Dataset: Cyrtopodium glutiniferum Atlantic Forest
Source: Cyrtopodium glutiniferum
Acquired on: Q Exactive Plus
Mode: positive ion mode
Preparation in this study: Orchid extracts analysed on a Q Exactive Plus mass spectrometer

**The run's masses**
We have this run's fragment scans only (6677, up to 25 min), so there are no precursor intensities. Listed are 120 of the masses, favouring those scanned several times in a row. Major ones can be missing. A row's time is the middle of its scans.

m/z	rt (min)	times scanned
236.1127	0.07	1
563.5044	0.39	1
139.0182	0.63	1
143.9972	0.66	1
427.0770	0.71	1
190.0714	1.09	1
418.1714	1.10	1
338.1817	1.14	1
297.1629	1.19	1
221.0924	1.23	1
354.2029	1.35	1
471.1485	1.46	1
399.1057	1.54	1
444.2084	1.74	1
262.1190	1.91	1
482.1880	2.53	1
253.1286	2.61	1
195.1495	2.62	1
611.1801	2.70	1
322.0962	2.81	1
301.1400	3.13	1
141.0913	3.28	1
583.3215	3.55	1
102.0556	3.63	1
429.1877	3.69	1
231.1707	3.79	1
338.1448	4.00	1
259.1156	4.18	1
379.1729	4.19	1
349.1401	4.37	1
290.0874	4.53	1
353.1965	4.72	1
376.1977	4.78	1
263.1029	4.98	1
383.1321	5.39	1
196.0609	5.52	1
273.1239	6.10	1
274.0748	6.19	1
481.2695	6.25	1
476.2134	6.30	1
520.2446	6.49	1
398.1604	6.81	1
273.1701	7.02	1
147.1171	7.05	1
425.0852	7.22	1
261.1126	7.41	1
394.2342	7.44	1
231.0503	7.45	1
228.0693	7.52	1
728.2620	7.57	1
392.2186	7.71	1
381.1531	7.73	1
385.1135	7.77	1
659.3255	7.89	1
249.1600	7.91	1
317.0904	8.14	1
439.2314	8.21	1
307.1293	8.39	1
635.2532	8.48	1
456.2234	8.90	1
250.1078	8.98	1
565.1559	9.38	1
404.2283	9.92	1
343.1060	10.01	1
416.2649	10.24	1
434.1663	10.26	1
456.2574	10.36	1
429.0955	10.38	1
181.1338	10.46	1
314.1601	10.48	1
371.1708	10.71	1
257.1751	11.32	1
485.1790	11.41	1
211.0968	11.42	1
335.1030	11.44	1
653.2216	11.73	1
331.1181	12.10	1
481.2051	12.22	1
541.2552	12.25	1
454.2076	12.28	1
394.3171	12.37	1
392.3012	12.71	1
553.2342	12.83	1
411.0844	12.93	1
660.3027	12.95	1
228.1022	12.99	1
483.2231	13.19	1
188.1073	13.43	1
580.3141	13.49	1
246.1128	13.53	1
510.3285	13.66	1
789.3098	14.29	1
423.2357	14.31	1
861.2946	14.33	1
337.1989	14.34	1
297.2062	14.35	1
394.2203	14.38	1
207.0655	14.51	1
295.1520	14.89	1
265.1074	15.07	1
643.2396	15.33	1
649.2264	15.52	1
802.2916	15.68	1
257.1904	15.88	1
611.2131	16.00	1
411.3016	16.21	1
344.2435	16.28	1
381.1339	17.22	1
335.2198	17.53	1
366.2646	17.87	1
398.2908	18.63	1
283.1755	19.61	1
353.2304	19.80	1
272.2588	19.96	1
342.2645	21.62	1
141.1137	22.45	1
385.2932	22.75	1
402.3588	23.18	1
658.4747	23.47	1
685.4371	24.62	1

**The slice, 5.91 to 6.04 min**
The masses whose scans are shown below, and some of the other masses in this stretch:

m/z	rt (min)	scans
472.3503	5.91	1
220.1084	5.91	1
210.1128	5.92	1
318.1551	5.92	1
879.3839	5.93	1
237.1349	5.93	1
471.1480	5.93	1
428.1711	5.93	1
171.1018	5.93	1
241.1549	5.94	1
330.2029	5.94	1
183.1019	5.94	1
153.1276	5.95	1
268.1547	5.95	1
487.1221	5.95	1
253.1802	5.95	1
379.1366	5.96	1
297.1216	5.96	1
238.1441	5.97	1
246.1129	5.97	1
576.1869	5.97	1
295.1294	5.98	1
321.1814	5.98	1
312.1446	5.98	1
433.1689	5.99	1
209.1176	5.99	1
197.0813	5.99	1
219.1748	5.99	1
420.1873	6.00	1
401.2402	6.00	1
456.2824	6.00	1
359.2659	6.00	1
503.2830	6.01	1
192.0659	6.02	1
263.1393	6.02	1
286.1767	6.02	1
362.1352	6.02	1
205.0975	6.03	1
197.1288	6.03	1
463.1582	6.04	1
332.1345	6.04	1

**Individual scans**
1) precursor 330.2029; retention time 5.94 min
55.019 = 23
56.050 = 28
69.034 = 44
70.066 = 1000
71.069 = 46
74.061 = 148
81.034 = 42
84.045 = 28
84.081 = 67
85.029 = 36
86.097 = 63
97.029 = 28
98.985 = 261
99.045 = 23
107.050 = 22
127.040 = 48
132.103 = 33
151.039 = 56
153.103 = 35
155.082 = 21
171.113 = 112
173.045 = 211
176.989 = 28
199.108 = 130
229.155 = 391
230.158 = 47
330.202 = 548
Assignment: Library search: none. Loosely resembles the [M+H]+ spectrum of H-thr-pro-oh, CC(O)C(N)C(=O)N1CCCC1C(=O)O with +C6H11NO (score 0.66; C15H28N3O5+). Ranked ion formulas (unconfirmed): C15H28N3O5+, score 0.90. Top candidate: [M+H]+ of C15H27N3O5. Low-mass fragments fit 171.113 C8H15N2O2+, 86.097 C5H12N+, 84.081 C5H10N+, 74.061 C3H8NO+, 70.066 C4H8N+.

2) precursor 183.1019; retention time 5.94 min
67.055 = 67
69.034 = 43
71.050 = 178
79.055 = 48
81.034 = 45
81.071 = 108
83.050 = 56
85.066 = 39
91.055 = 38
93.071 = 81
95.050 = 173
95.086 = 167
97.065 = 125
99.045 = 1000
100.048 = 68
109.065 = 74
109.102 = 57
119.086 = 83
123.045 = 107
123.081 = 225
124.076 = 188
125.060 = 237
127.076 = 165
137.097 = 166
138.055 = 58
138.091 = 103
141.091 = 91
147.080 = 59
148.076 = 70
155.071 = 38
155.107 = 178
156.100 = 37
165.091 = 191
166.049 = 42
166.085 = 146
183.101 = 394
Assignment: The ion is C10H15O3+.

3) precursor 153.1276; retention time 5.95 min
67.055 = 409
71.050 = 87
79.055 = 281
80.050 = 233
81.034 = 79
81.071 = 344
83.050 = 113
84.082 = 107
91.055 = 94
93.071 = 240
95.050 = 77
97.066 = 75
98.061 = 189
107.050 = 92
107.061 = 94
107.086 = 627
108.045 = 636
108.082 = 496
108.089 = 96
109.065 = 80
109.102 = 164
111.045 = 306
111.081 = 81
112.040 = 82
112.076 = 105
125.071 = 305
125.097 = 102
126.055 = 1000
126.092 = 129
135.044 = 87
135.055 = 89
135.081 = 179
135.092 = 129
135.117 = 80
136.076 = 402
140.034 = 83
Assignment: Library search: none. Formula: undetermined. Neutral losses: C2H4 to 125.097, C2H6O to 107.086. Low-mass fragments fit 108.082 C7H10N+, 107.086 C8H11+, 81.071 C6H9+, 79.055 C6H7+, 67.055 C5H7+.

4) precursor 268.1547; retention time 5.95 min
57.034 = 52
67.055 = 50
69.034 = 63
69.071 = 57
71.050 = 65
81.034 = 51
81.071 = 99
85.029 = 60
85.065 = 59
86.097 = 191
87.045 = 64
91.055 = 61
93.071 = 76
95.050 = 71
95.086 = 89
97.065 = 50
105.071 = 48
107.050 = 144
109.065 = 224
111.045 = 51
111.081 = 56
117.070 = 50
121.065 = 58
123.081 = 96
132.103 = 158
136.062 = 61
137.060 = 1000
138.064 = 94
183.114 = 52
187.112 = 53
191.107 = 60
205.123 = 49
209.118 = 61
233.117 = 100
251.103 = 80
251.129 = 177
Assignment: C14H22NO4+; most likely C14H18O4 as [M+NH4]+. No structure assigned.

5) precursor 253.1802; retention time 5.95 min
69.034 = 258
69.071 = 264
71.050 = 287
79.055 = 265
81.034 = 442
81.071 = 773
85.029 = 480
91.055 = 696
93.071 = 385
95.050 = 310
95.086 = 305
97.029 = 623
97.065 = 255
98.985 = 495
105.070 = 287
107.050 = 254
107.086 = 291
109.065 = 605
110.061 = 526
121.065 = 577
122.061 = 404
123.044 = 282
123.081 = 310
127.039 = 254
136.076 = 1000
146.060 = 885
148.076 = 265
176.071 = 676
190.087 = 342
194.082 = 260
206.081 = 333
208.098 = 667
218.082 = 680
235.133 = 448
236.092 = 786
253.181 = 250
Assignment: C15H25O3+; most likely C15H24O3 as [M+H]+. No structure assigned.

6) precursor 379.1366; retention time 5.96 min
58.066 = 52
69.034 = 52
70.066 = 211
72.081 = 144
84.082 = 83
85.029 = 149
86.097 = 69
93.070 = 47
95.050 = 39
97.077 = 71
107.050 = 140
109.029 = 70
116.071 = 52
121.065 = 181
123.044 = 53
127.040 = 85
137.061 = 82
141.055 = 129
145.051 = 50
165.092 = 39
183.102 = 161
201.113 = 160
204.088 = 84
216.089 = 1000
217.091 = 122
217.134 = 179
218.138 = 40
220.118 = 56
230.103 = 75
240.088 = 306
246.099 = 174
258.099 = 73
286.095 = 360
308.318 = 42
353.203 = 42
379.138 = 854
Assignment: C15H19N6O6+; most likely C15H18N6O6 as [M+H]+. No structure assigned. This scan alone may not settle the call.
Ranked candidates for C15H18N6O6 [M+H]+: COC(=O)NC(C(=O)O)C(O)Cc1c(C)nc2n(C)c3nc[nH]c3c(=O)n12 (in silico) 0.18 | none of these 0.82

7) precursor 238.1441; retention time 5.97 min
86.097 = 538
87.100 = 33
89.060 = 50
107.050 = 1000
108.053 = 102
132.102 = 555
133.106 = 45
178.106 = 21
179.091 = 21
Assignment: C13H20NO3+; most likely C13H19NO3 as [M+H]+. No structure assigned. Class: Carboxylic acids and derivatives.

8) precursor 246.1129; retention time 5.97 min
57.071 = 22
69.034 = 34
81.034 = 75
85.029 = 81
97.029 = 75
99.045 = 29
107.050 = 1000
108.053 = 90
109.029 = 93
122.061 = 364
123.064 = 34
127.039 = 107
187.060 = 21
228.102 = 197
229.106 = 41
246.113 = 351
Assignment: The ion is C14H16NO3+.

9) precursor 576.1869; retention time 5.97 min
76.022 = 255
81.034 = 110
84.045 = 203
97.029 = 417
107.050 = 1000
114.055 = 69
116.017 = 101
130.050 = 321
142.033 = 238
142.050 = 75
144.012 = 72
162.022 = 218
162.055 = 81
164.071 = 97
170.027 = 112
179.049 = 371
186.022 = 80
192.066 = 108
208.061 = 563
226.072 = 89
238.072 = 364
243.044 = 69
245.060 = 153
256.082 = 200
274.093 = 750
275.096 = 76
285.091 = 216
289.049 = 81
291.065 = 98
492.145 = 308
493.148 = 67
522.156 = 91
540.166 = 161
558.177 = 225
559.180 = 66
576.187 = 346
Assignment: C23H34N3O12S+; most likely C23H33N3O12S as [M+H]+. No structure assigned. Class: Carboxylic acids and derivatives.

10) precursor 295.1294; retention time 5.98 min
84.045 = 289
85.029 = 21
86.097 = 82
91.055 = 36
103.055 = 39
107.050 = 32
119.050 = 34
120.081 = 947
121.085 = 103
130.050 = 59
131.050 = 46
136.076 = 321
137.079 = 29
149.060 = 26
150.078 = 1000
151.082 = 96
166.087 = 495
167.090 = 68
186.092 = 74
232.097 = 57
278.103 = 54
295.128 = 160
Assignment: Tentatively Glutamylphenylalanine, NC(CCC(=O)NC(Cc1ccccc1)C(=O)O)C(=O)O (C14H18N2O5, [M+H]+). Class: Carboxylic acids and derivatives.
Ranked candidates for C14H18N2O5 [M+H]+: Glutamylphenylalanine, NC(CCC(=O)NC(Cc1ccccc1)C(=O)O)C(=O)O 0.51 | none of these 0.49

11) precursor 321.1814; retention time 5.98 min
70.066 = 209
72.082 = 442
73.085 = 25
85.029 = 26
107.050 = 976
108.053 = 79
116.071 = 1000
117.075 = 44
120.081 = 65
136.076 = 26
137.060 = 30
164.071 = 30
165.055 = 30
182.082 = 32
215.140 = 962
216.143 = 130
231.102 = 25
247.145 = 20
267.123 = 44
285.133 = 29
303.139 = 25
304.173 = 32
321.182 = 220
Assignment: C17H25N2O4+; most likely C17H24N2O4 as [M+H]+. No structure assigned. Class: Carboxylic acids and derivatives.
Ranked candidates for C17H24N2O4 [M+H]+: CC(C)C(NCc1ccccc1O)C(=O)N1CCCC1C(=O)O (in silico) 0.13 | none of these 0.87

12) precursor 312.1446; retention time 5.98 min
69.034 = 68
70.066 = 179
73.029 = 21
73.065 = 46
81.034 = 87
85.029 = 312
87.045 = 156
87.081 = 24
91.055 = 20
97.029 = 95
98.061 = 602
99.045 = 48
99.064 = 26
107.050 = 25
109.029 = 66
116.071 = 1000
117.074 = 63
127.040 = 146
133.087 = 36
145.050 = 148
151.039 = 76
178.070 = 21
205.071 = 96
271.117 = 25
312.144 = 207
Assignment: C15H22NO6+; most likely C15H21NO6 as [M+H]+. No structure assigned.

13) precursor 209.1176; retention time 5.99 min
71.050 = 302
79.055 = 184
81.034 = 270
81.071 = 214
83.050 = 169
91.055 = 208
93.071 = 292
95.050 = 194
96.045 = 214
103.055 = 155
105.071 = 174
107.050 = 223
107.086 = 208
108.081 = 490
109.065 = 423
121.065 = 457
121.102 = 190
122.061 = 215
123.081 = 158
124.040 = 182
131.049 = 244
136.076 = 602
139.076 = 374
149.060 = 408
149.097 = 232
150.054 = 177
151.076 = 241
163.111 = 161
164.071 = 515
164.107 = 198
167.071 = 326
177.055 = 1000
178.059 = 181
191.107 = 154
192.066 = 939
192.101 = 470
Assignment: The ion is C12H17O3+.

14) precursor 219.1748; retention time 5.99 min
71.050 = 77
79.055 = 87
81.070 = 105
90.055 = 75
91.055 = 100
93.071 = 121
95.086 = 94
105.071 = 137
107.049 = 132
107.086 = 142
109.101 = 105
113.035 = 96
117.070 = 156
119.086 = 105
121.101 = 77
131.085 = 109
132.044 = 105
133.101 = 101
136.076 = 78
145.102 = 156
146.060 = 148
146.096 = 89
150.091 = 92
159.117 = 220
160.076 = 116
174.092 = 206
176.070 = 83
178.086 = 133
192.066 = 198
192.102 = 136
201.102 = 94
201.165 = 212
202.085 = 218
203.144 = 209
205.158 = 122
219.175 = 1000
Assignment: The ion is C15H23O+.

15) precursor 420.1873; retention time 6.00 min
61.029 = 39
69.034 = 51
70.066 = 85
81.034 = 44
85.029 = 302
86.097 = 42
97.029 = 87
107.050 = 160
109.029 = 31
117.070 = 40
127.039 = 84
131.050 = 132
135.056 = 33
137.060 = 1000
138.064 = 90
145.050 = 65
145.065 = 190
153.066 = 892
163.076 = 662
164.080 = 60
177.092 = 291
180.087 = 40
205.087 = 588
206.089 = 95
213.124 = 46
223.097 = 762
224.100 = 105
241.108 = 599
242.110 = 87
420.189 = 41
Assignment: C18H30NO10+; most likely C18H26O10 as [M+NH4]+. No structure assigned.

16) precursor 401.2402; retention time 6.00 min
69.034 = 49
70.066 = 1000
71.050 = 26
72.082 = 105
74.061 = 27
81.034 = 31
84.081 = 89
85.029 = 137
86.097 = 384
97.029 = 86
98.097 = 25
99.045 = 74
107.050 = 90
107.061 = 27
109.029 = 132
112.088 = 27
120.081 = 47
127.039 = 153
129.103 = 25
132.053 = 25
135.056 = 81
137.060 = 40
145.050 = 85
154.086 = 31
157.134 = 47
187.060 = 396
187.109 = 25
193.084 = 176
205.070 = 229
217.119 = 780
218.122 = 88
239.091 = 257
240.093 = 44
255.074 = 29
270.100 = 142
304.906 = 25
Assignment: C18H33N4O6+; most likely C18H32N4O6 as [M+H]+. No structure assigned. Class: Polypeptides.

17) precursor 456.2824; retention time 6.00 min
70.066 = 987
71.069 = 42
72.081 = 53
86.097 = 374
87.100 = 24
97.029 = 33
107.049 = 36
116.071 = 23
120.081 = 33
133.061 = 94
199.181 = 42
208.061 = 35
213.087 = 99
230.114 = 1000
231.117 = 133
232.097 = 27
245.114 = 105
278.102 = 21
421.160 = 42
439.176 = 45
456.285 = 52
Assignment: C21H38N5O6+; most likely C21H37N5O6 as [M+H]+. No structure assigned. Class: Polypeptides.

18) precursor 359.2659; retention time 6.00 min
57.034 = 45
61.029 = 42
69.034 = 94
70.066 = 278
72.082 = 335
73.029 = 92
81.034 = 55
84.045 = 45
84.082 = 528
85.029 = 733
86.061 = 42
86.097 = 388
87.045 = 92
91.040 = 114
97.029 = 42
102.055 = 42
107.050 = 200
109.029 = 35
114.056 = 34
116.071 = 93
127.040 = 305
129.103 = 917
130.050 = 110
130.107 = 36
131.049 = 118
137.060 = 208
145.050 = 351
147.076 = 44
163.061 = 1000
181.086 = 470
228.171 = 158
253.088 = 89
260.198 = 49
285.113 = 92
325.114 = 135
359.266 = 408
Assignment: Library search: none. Formula: undetermined. Low-mass fragments fit 129.103 C6H13N2O+, 86.097 C5H12N+, 85.029 C4H5O2+, 84.082 C5H10N+, 72.082 C4H10N+.

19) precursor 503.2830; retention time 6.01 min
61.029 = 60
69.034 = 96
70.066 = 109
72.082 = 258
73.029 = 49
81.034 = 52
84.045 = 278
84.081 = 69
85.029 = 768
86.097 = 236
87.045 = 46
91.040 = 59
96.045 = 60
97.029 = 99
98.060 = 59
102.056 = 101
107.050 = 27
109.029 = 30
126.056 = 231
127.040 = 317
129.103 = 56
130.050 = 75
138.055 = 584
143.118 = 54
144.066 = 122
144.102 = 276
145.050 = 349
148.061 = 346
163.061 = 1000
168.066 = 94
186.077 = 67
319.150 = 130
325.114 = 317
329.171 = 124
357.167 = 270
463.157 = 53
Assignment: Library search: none. Formula: undetermined. Low-mass fragments fit 138.055 C7H8NO2+, 127.040 C6H7O3+, 85.029 C4H5O2+, 84.045 C4H6NO+, 72.082 C4H10N+.

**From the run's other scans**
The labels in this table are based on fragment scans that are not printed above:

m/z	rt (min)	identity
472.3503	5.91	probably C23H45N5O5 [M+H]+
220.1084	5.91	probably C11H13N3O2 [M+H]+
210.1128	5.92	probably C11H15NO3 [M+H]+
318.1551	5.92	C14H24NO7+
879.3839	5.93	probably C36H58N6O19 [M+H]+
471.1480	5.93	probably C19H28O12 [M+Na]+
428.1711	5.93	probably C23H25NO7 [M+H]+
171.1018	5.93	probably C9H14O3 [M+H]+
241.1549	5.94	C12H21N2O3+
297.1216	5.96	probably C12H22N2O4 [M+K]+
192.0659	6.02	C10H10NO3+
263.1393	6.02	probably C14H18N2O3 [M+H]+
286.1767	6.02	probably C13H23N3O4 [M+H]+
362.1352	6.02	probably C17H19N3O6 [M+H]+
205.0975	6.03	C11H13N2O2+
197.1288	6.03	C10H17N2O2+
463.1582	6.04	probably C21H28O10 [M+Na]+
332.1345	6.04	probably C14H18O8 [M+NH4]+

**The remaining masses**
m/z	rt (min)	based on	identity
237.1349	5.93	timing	probably [M+NH4]+ of the molecule that gives 220.1084 (C11H13N3O2)
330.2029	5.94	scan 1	unknown
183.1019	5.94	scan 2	C10H15O3+
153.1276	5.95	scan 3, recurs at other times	unknown (perhaps background, or a peak's tail)
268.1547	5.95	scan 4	probably C14H18O4 [M+NH4]+
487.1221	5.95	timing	probably [M+K]+ of the molecule that gives 471.1480 (C19H28O12)
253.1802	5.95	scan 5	probably C15H24O3 [M+H]+
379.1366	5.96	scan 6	probably C15H18N6O6 [M+H]+
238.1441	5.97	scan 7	probably C13H19NO3 [M+H]+
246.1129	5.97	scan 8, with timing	probably [M+H-NH3]+ of the molecule that gives 263.1393 (C14H18N2O3)
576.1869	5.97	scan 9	probably C23H33N3O12S [M+H]+
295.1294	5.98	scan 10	tentatively Glutamylphenylalanine, C14H18N2O5 [M+H]+
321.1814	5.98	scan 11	probably C17H24N2O4 [M+H]+
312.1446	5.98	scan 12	probably C15H21NO6 [M+H]+
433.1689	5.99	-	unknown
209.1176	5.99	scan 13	C12H17O3+
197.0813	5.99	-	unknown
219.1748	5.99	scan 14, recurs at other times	C15H23O+ (perhaps background, or a peak's tail)
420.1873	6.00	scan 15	probably C18H26O10 [M+NH4]+
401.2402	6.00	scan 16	probably C18H32N4O6 [M+H]+
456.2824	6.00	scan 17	probably C21H37N5O6 [M+H]+
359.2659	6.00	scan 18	unknown
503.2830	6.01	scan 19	unknown

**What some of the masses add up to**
- At 5.91 min, 2 masses probably come from one molecule, C11H13N3O2: 220.1084 [M+H]+ and 237.1349 [M+NH4]+.
- At 5.93 min, 2 masses probably come from one molecule, C19H28O12: 471.1480 [M+Na]+ and 487.1221 [M+K]+.
- At 6.02 min, 2 masses probably come from one molecule, C14H18N2O3: 263.1393 [M+H]+ and 246.1129 [M+H-NH3]+.